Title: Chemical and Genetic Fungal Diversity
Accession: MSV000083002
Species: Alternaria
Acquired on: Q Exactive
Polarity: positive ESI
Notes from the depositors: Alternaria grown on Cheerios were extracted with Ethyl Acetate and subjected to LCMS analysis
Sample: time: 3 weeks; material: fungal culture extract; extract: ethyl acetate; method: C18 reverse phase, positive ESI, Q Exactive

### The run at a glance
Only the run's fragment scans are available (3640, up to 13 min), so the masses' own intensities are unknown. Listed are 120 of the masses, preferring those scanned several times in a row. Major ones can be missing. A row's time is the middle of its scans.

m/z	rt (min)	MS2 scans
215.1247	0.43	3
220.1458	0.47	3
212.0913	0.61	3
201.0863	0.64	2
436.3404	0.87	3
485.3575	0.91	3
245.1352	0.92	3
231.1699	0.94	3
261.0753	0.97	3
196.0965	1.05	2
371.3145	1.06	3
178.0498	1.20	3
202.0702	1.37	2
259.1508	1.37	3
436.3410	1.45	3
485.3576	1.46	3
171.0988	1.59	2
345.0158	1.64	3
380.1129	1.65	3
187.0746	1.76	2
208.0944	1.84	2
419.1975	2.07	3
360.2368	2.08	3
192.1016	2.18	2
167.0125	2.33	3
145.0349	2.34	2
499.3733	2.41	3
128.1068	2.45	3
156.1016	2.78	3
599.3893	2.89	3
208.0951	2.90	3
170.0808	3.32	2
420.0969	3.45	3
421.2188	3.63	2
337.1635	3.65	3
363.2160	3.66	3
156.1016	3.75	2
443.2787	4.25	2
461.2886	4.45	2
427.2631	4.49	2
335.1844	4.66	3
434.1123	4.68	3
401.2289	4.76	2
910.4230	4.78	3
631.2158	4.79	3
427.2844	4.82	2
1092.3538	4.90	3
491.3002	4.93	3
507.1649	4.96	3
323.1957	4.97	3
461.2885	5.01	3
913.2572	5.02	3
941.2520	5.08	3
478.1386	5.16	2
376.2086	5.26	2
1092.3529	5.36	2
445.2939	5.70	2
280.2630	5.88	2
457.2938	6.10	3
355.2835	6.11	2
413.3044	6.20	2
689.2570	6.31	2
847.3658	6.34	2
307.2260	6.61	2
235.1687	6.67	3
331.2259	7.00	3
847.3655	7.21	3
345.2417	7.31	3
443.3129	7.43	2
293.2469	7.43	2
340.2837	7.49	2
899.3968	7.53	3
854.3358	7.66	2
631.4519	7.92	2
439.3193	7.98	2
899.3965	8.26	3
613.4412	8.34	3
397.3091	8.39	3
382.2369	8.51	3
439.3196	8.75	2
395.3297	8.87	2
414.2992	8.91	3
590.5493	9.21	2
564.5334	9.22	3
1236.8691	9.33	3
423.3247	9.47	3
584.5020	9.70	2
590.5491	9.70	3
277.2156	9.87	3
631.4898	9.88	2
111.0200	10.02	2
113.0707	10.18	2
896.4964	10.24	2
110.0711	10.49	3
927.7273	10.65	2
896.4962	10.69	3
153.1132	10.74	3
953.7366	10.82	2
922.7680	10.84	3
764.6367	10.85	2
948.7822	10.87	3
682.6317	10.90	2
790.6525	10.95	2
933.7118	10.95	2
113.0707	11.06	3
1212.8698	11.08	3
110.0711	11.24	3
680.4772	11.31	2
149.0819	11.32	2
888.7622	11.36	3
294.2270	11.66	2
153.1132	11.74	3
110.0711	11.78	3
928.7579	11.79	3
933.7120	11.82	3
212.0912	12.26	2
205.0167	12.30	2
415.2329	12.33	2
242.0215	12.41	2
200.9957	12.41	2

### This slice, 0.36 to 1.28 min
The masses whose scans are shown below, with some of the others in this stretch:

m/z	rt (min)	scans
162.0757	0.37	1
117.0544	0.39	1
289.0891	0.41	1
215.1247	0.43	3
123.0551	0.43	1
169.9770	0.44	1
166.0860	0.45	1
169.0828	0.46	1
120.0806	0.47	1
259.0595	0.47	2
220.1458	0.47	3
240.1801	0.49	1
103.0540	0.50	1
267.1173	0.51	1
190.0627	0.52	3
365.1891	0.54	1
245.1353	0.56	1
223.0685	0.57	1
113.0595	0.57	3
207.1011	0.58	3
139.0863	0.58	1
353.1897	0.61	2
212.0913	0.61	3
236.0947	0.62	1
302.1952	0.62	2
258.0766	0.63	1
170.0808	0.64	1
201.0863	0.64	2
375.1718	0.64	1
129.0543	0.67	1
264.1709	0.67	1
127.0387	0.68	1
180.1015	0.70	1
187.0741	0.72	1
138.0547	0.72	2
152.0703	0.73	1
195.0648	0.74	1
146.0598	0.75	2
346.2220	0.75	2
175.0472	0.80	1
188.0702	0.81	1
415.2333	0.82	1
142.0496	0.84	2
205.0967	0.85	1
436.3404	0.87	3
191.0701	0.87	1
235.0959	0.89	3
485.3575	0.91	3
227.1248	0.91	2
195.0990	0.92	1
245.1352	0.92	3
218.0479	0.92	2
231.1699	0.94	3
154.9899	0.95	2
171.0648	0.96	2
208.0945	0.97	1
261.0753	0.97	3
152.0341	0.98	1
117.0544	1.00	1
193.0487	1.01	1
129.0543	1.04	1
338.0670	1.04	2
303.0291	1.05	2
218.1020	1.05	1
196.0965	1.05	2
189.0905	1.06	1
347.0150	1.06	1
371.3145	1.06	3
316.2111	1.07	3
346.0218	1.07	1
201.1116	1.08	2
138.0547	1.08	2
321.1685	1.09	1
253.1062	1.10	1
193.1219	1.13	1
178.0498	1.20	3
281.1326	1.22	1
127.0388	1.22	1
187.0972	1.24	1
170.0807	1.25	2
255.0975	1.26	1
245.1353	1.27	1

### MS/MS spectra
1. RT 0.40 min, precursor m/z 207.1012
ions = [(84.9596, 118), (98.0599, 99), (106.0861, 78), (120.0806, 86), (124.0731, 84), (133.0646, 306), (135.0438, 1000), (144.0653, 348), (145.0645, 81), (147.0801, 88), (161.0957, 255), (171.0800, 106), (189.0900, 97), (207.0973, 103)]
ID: Composition C12H15O3+; not identified further. Estimated probability 0.99.
Peak formulas, by exact mass:
- 133.0646 C9H9O+
- 135.0438 C8H7O2+
- 145.0645 C10H9O+
- 147.0801 C10H11O+
- 161.0957 C11H13O+
- 171.0800 C12H11O+
- 189.0900 C12H13O2+

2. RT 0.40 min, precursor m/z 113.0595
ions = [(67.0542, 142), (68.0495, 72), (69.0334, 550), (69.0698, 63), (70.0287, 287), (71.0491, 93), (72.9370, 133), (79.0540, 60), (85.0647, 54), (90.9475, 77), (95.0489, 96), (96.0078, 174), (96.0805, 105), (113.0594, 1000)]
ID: Composition C6H9O2+; not identified further. Estimated probability 1.00.
Candidates for C6H10O3 [M+H-H2O]+, with the chance of each:
- (Hydroxyethyl)methacrylate, C=C(C)C(=O)OCCO, p=14%
- none of these, p=86%
Peak formulas, by exact mass:
- 67.0542 C5H7+
- 69.0334 C4H5O+
- 69.0698 C5H9+
- 71.0491 C4H7O+
- 85.0647 C5H9O+
- 95.0489 C6H7O+
- 113.0594 C6H9O2+ (precursor)

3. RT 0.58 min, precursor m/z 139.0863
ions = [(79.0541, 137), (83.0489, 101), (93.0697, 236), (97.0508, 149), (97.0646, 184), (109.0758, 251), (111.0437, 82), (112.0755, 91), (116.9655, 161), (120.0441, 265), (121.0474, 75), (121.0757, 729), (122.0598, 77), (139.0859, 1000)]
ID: Composition C7H11N2O+; not identified further. Estimated probability 0.97.
Peak formulas, by exact mass:
- 79.0541 C6H7+
- 83.0489 C5H7O+
- 97.0646 C6H9O+
- 109.0758 C6H9N2+
- 112.0755 C6H10NO+
- 121.0757 C7H9N2+
- 122.0598 C7H8NO+
- 139.0859 C7H11N2O+ (precursor)

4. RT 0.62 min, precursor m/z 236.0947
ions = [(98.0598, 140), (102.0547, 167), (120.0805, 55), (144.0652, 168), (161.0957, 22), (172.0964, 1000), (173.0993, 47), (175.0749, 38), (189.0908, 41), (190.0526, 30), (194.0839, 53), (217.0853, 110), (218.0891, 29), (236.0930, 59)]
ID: Ion C9H18NO4S+, likely [M+H]+ of C9H17NO4S; structure open. Estimated probability 0.83.
Candidates for C9H17NO4S [M+H]+, with the chance of each:
- CCOC(=O)C(CCS(C)=O)NC(C)=O (in silico), p=15%
- CSCCC(NC(C)=O)C(=O)OCCO (in silico), p=4%
- none of these, p=81%
Peak formulas, by exact mass:
- 98.0598 C5H8NO+
- 102.0547 C4H8NO2+
- 120.0805 C8H10N+
- 144.0652 C6H10NO3+
- 172.0964 C8H14NO3+
- 194.0839 C7H16NO3S+
- 236.0930 C9H18NO4S+ (precursor)

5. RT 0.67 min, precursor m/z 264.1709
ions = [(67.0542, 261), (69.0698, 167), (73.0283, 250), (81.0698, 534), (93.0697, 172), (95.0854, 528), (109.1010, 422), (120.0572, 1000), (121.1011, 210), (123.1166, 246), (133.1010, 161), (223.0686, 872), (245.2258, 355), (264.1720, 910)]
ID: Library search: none. Formula: undetermined. By mass alone: 133.1010 C10H13+, 123.1166 C9H15+, 109.1010 C8H13+, 95.0854 C7H11+, 93.0697 C7H9+, 81.0698 C6H9+, 73.0283 C3H5O2+, 69.0698 C5H9+, 67.0542 C5H7+.

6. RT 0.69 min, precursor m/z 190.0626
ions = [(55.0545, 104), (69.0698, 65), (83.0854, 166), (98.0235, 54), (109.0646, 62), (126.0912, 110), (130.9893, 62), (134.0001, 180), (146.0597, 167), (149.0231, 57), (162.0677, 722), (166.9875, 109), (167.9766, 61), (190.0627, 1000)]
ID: Ion C8H13ClNO2+, likely [M+H]+ of C8H12ClNO2; structure open. Estimated probability 0.73.
Peak formulas, by exact mass:
- 55.0545 C4H7+
- 69.0698 C5H9+
- 83.0854 C6H11+
- 98.0235 C4H4NO2+
- 109.0646 C7H9O+
- 126.0912 C7H12NO+
- 130.9893 C5H4ClO2+
- 134.0001 C4H5ClNO2+
- 162.0677 C7H13ClNO+
- 190.0627 C8H13ClNO2+ (precursor)

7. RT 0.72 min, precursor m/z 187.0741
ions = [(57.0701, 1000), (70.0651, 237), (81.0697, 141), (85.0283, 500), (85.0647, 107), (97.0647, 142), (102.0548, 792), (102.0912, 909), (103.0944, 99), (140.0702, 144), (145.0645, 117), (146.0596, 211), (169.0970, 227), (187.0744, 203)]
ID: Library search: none. Formula: undetermined. Precursor loses C2H2O to 145.0645. By mass alone: 97.0647 C6H9O+, 85.0647 C5H9O+, 85.0283 C4H5O2+, 81.0697 C6H9+, 70.0651 C4H8N+, 57.0701 C4H9+.

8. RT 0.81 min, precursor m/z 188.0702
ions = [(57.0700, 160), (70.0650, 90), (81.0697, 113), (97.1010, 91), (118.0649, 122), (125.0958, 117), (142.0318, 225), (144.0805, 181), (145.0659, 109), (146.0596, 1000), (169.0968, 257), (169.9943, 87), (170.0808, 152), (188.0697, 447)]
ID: Composition C11H10NO2+; not identified further. Estimated probability 0.99.
Peak formulas, by exact mass:
- 118.0649 C8H8N+
- 144.0805 C10H10N+
- 146.0596 C9H8NO+
- 188.0697 C11H10NO2+ (precursor)

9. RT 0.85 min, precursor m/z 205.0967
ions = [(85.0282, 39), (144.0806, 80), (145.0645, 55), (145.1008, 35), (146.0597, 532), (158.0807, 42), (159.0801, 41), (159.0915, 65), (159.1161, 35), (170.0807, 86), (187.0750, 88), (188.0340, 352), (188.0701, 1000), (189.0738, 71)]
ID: [M+H]+ of C11H12N2O2, probably Tryptophan, NC(Cc1c[nH]c2ccccc12)C(=O)O. Estimated probability 0.86. Likely class: Indoles and derivatives.
Candidates for C11H12N2O2 [M+H]+, with the chance of each:
- Tryptophan, NC(Cc1c[nH]c2ccccc12)C(=O)O, p=86%
- none of these, p=14%
Peak formulas, by exact mass:
- 144.0806 C10H10N+
- 145.0645 C10H9O+
- 146.0597 C9H8NO+
- 159.0915 C10H11N2+ tryptophan immonium
- 188.0701 C11H10NO2+

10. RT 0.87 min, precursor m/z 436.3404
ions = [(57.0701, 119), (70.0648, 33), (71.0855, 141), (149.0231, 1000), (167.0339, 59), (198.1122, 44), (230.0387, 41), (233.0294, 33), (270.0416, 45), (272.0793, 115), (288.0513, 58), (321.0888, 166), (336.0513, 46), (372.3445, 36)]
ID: Likely Diisononyl phthalate, CC(C)CCCCCCOC(=O)c1ccccc1C(=O)OCCCCCCC(C)C or a close isomer (C26H42O4, [M+NH4]+). Estimated probability 0.76. Likely class: Benzene and substituted derivatives.
Peak formulas, by exact mass:
- 57.0701 C4H9+
- 71.0855 C5H11+
- 149.0231 C8H5O3+
- 167.0339 C8H7O4+
- 198.1122 C10H16NO3+

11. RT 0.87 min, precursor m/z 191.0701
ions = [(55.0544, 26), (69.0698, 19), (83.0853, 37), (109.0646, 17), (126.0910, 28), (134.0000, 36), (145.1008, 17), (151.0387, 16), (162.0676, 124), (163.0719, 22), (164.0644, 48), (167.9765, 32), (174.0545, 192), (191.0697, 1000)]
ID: Tentative composition C11H11O3+. Possibly formed in the source.

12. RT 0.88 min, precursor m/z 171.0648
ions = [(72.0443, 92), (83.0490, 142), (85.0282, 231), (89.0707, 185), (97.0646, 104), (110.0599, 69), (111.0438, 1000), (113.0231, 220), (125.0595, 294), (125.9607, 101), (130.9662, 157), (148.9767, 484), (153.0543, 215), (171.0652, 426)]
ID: Ion C8H11O4+, likely [M+H]+ of C8H10O4; structure open. Estimated probability 0.83.
Peak formulas, by exact mass:
- 83.0490 C5H7O+
- 85.0282 C4H5O2+
- 97.0646 C6H9O+
- 111.0438 C6H7O2+
- 113.0231 C5H5O3+
- 125.0595 C7H9O2+
- 153.0543 C8H9O3+
- 171.0652 C8H11O4+ (precursor)

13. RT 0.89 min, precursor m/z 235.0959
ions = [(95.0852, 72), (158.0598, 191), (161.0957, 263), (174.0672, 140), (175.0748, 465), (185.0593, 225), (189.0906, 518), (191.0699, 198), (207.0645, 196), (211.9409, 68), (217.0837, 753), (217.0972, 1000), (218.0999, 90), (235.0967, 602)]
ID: Ion C13H15O4+, likely [M+H]+ of C13H14O4; structure open. Estimated probability 0.80.
Peak formulas, by exact mass:
- 95.0852 C7H11+
- 161.0957 C11H13O+
- 174.0672 C11H10O2+•
- 175.0748 C11H11O2+
- 185.0593 C12H9O2+
- 189.0906 C12H13O2+
- 191.0699 C11H11O3+
- 207.0645 C11H11O4+
- 235.0967 C13H15O4+ (precursor)

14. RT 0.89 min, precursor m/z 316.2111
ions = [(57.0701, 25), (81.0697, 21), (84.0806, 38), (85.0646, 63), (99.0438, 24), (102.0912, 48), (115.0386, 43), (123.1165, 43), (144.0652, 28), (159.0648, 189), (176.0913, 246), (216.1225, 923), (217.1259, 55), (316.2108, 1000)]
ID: Tentatively COC(=O)CCC(=O)OCCN1C(C)(C)CC(O)CC1(C)C (C16H29NO5, [M+H]+). Estimated probability 0.66.
Candidates for C16H29NO5 [M+H]+, with the chance of each:
- COC(=O)CCC(=O)OCCN1C(C)(C)CC(O)CC1(C)C, p=66%
- C=C(CC(=O)OC)OOCCN1C(C)(C)CC(O)CC1(C)C, p=6%
- COC(=O)CCC(=O)OCCN1C(C)(C)CCC(O)C1(C)C, p=3%
- none of these, p=25%
Peak formulas, by exact mass:
- 84.0806 C5H10N+
- 85.0646 C5H9O+
- 102.0912 C5H12NO+
- 115.0386 C5H7O3+
- 123.1165 C9H15+
- 159.0648 C7H11O4+
- 176.0913 C7H14NO4+
- 216.1225 C10H18NO4+
- 316.2108 C16H30NO5+ (precursor)

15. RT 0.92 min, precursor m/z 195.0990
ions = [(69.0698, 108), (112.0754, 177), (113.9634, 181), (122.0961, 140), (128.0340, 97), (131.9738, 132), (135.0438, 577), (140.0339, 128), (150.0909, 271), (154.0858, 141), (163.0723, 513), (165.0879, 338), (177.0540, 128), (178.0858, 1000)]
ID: Tentative composition C9H16NaO3+. This scan alone may not settle the call. Much of the strong signal is not assigned to this ion.

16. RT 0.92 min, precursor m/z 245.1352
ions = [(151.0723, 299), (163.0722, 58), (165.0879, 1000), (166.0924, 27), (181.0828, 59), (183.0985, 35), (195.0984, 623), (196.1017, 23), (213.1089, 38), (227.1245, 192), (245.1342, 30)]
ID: Ion C8H17N6O3+, likely [M+H]+ of C8H16N6O3; structure open. Estimated probability 0.70.
Peak formulas, by exact mass:
- 163.0722 C6H7N6+
- 165.0879 C6H9N6+
- 181.0828 C6H9N6O+
- 195.0984 C7H11N6O+
- 227.1245 C8H15N6O2+
- 245.1342 C8H17N6O3+ (precursor)

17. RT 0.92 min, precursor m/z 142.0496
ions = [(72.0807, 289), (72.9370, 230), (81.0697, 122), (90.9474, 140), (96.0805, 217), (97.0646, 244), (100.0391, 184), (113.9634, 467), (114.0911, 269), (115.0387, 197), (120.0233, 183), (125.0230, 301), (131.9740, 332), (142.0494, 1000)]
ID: Composition C6H8NO3+; not identified further. This scan alone may not settle the call.

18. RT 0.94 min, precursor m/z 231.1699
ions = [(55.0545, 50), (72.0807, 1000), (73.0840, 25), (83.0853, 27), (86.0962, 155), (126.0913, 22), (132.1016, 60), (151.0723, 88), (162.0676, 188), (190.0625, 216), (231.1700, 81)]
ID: Ion C11H23N2O3+, likely [M+H]+ of C11H22N2O3; structure open. Estimated probability 0.95. Likely class: Carboxylic acids and derivatives.
Candidates for C11H22N2O3 [M+H]+, with the chance of each:
- Valylleucine, CC(C)CC(NC(=O)C(N)C(C)C)C(=O)O, p=14%
- ValylIsoleucine, CCC(C)C(NC(=O)C(N)C(C)C)C(=O)O, p=6%
- none of these, p=80%
Peak formulas, by exact mass:
- 55.0545 C4H7+
- 72.0807 C4H10N+
- 86.0962 C5H12N+
- 132.1016 C6H14NO2+
- 231.1700 C11H23N2O3+ (precursor)

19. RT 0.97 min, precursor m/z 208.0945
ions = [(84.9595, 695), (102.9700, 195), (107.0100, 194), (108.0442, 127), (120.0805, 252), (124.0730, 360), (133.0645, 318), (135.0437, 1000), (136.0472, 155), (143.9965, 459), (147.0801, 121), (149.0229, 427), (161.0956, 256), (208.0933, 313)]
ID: Tentative composition C9H15NNaO3+. The call may need more than this one scan.

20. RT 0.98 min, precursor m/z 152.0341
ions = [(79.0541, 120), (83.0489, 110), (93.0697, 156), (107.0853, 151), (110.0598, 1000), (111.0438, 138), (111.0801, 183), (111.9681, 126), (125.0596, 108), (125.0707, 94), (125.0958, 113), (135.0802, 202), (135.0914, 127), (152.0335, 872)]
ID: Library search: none. Formula: undetermined.

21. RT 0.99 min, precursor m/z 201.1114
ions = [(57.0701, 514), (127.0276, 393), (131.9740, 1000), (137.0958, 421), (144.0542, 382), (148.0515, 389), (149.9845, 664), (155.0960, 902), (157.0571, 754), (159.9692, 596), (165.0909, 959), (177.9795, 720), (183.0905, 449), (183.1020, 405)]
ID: Ion C10H17O4+, likely [M+H]+ of C10H16O4; structure open.

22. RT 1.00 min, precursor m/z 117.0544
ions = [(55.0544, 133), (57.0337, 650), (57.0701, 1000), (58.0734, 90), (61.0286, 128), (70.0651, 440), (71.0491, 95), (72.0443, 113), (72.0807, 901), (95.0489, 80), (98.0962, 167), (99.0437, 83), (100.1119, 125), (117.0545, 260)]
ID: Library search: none. Formula: undetermined. Precursor loses C2H4O2 to 57.0337. By mass alone: 99.0437 C5H7O2+, 72.0443 C3H6NO+, 71.0491 C4H7O+, 61.0286 C2H5O2+, 57.0701 C4H9+, 57.0337 C3H5O+, 55.0544 C4H7+.

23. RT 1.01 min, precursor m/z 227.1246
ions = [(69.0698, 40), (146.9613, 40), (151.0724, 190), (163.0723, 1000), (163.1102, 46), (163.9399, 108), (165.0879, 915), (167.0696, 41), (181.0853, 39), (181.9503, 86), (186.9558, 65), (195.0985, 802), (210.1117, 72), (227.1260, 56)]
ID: Tentative composition C8H15N6O2+. This ion alone may not settle the call. Estimated probability 0.63.
Peak formulas, by exact mass:
- 163.0723 C6H7N6+
- 165.0879 C6H9N6+
- 195.0985 C7H11N6O+
- 227.1260 C8H15N6O2+ (precursor)

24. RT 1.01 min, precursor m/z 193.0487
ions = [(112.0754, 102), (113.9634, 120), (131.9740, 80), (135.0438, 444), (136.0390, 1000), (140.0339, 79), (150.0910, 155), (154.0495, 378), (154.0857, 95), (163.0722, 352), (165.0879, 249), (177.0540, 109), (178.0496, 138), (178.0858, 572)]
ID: Tentative composition C10H9O4+. This scan alone may not settle the call. Much of the strong signal is not assigned to this ion.

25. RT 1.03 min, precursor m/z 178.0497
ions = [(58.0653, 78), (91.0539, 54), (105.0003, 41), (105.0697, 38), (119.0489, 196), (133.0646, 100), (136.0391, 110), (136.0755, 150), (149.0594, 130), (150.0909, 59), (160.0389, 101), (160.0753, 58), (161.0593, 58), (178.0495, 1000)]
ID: Composition C9H8NO3+; not identified further. This scan alone may not settle the call.

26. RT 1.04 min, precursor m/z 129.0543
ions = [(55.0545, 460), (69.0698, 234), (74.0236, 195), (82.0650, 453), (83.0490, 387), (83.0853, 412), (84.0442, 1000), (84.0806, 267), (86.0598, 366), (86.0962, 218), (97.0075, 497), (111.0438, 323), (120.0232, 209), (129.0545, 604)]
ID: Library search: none. Formula: undetermined. Precursor loses H2O to 111.0438, CH2O2 to 83.0490, C2H2O3 to 55.0545. By mass alone: 111.0438 C6H7O2+, 84.0442 C4H6NO+, 83.0490 C5H7O+, 74.0236 C2H4NO2+, 69.0698 C5H9+, 55.0545 C4H7+.

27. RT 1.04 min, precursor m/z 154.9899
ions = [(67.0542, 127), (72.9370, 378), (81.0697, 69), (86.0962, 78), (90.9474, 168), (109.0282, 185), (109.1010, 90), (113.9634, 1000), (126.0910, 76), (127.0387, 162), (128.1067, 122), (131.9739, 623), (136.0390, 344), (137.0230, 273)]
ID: Likely iron adduct ion: FeC4H7N2O+. Estimated probability 0.94.

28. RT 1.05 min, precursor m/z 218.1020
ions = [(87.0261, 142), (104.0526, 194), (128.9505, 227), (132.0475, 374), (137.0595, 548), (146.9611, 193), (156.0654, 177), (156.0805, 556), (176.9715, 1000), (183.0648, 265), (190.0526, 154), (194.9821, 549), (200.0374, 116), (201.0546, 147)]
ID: Composition C9H16NO5+; not identified further. This scan alone may not settle the call. Much of the strong signal is not assigned to this ion.

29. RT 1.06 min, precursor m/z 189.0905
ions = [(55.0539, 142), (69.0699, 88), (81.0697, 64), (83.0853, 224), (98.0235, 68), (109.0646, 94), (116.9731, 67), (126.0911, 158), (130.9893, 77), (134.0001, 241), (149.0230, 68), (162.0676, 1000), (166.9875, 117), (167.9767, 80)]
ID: Tentative composition C12H13O2+. Estimated probability 0.88.
Peak formulas, by exact mass:
- 55.0539 C4H7+
- 69.0699 C5H9+
- 81.0697 C6H9+
- 109.0646 C7H9O+
- 162.0676 C10H10O2+•

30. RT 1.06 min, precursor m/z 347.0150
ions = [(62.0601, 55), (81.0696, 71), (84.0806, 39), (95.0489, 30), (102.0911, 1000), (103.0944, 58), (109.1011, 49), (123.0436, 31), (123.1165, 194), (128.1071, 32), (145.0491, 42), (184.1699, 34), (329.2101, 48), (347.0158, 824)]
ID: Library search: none. Candidate ion formulas, none certain: C13H17BrClN2O2+, score 0.09. By mass alone: 123.1165 C9H15+, 102.0911 C5H12NO+, 81.0696 C6H9+, 62.0601 C2H8NO+.

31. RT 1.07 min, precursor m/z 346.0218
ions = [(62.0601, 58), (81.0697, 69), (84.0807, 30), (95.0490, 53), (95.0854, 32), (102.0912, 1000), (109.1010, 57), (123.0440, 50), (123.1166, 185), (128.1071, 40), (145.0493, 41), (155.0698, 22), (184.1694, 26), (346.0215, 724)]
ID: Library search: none. Formula: undetermined. By mass alone: 123.1166 C9H15+, 109.1010 C8H13+, 102.0912 C5H12NO+, 95.0490 C6H7O+, 81.0697 C6H9+, 62.0601 C2H8NO+.

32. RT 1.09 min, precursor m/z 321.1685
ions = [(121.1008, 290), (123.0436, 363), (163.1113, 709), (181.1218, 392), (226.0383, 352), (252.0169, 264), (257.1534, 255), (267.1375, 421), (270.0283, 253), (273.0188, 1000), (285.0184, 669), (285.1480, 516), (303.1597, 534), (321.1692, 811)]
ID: Ion C18H25O5+, likely [M+H]+ of C18H24O5; structure open.

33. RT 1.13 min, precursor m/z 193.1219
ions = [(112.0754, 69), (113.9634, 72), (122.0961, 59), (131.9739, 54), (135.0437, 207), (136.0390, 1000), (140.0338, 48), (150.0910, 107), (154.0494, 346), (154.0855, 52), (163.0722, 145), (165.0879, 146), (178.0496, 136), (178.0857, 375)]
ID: Tentative composition C12H17O2+. Possibly formed in the source. Much of the strong signal is not assigned to this ion.

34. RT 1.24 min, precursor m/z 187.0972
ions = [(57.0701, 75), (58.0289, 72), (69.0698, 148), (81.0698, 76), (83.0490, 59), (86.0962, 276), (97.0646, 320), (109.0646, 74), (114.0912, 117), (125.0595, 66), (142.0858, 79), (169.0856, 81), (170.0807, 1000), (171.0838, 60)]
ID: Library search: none. Formula: undetermined. By mass alone: 125.0595 C7H9O2+, 109.0646 C7H9O+, 97.0646 C6H9O+, 83.0490 C5H7O+, 81.0698 C6H9+, 69.0698 C5H9+, 57.0701 C4H9+.

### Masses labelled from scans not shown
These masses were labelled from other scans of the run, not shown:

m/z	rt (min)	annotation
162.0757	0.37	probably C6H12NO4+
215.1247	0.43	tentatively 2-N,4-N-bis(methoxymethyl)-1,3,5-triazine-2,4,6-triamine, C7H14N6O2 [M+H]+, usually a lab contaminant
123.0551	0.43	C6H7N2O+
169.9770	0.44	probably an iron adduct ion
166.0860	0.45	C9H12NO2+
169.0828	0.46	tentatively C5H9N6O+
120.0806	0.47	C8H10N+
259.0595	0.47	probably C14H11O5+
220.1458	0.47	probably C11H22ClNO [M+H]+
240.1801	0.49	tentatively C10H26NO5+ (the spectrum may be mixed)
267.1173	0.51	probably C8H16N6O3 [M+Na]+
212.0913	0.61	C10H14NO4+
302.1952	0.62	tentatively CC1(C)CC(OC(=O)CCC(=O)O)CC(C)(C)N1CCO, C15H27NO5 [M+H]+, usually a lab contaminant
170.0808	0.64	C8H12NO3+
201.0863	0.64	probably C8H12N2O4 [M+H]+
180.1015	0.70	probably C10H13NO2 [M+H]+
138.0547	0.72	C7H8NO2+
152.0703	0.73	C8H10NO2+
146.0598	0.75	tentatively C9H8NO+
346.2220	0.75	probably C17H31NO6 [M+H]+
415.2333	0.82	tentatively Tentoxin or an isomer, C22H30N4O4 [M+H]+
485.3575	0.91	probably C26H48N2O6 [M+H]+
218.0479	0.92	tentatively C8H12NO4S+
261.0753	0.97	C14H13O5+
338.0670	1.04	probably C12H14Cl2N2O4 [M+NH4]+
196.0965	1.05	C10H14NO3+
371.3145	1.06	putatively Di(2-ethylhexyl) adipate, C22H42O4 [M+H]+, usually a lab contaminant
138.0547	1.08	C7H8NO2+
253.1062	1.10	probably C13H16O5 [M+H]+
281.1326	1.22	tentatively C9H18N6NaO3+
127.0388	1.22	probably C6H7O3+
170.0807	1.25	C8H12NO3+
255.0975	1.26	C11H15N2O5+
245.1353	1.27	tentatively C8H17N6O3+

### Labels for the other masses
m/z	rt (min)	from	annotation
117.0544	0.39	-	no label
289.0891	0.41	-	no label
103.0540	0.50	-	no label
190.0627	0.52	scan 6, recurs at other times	probably C8H12ClNO2 [M+H]+ (perhaps background, or a peak's tail)
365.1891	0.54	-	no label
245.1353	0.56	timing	probably [M+H]+ of the molecule that gives 267.1173 (C8H16N6O3)
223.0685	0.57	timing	probably [M+Na]+ of the molecule that gives 201.0863 (C8H12N2O4)
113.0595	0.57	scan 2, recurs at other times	C6H9O2+ (perhaps background, or a peak's tail)
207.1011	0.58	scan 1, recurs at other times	C12H15O3+ (perhaps background, or a peak's tail)
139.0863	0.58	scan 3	C7H11N2O+
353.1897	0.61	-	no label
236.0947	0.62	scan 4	probably C9H17NO4S [M+H]+
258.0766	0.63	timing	probably [M+Na]+ of the molecule that gives 236.0947 (C9H17NO4S)
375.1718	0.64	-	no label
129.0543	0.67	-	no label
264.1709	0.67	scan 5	no label
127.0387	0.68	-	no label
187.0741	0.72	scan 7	no label
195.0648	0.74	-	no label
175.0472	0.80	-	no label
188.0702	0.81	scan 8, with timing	probably [M+H-NH3]+ of the molecule that gives 205.0967 (likely Tryptophan)
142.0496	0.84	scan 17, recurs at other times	probably C6H8NO3+ (perhaps background, or a peak's tail)
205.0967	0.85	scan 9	likely Tryptophan, C11H12N2O2 [M+H]+
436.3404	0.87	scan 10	likely Diisononyl phthalate or an isomer, C26H42O4 [M+NH4]+, usually a lab contaminant
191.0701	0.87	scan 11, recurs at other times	tentatively C11H11O3+ (perhaps background, or a peak's tail)
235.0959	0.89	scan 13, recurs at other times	probably C13H14O4 [M+H]+ (perhaps background, or a peak's tail)
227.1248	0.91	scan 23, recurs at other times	tentatively C8H15N6O2+ (perhaps background, or a peak's tail)
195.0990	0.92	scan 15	tentatively C9H16NaO3+ (the spectrum may be mixed)
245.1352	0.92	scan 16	probably C8H16N6O3 [M+H]+
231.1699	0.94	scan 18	probably C11H22N2O3 [M+H]+
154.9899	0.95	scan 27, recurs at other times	probably an iron adduct ion (perhaps background, or a peak's tail)
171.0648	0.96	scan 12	probably C8H10O4 [M+H]+
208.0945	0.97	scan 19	tentatively C9H15NNaO3+
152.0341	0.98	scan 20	no label
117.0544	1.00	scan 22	no label
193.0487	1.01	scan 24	tentatively C10H9O4+ (the spectrum may be mixed)
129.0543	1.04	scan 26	no label
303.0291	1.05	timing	probably [M+H-H2O]+ of the molecule that gives 338.0670 (C12H14Cl2N2O4)
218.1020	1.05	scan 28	probably C9H16NO5+ (the spectrum may be mixed)
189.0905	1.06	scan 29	tentatively C12H13O2+
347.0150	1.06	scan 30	no label
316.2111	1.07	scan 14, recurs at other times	tentatively COC(=O)CCC(=O)OCCN1C(C)(C)CC(O)CC1(C)C, C16H29NO5 [M+H]+, usually a lab contaminant (perhaps background, or a peak's tail)
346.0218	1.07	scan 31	no label
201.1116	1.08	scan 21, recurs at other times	probably C10H16O4 [M+H]+ (perhaps background, or a peak's tail)
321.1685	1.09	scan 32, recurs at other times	probably C18H24O5 [M+H]+ (perhaps background, or a peak's tail)
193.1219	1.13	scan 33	tentatively C12H17O2+ (the spectrum may be mixed)
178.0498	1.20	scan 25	probably C9H8NO3+
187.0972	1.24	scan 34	no label

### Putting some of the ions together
- At 0.51 min, 2 masses probably come from one molecule, C8H16N6O3: 267.1173 [M+Na]+ and 245.1353 [M+H]+.
- At 0.62 min, 2 masses probably come from one molecule, C9H17NO4S: 236.0947 [M+H]+ and 258.0766 [M+Na]+.
- At 0.64 min, 2 masses probably come from one molecule, C8H12N2O4: 201.0863 [M+H]+ and 223.0685 [M+Na]+.
- At 0.85 min, 2 masses probably come from one molecule, likely Tryptophan (C11H12N2O2): 205.0967 [M+H]+ and 188.0702 [M+H-NH3]+.
- At 1.04 min, 2 masses probably come from one molecule, C12H14Cl2N2O4: 338.0670 [M+NH4]+ and 303.0291 [M+H-H2O]+.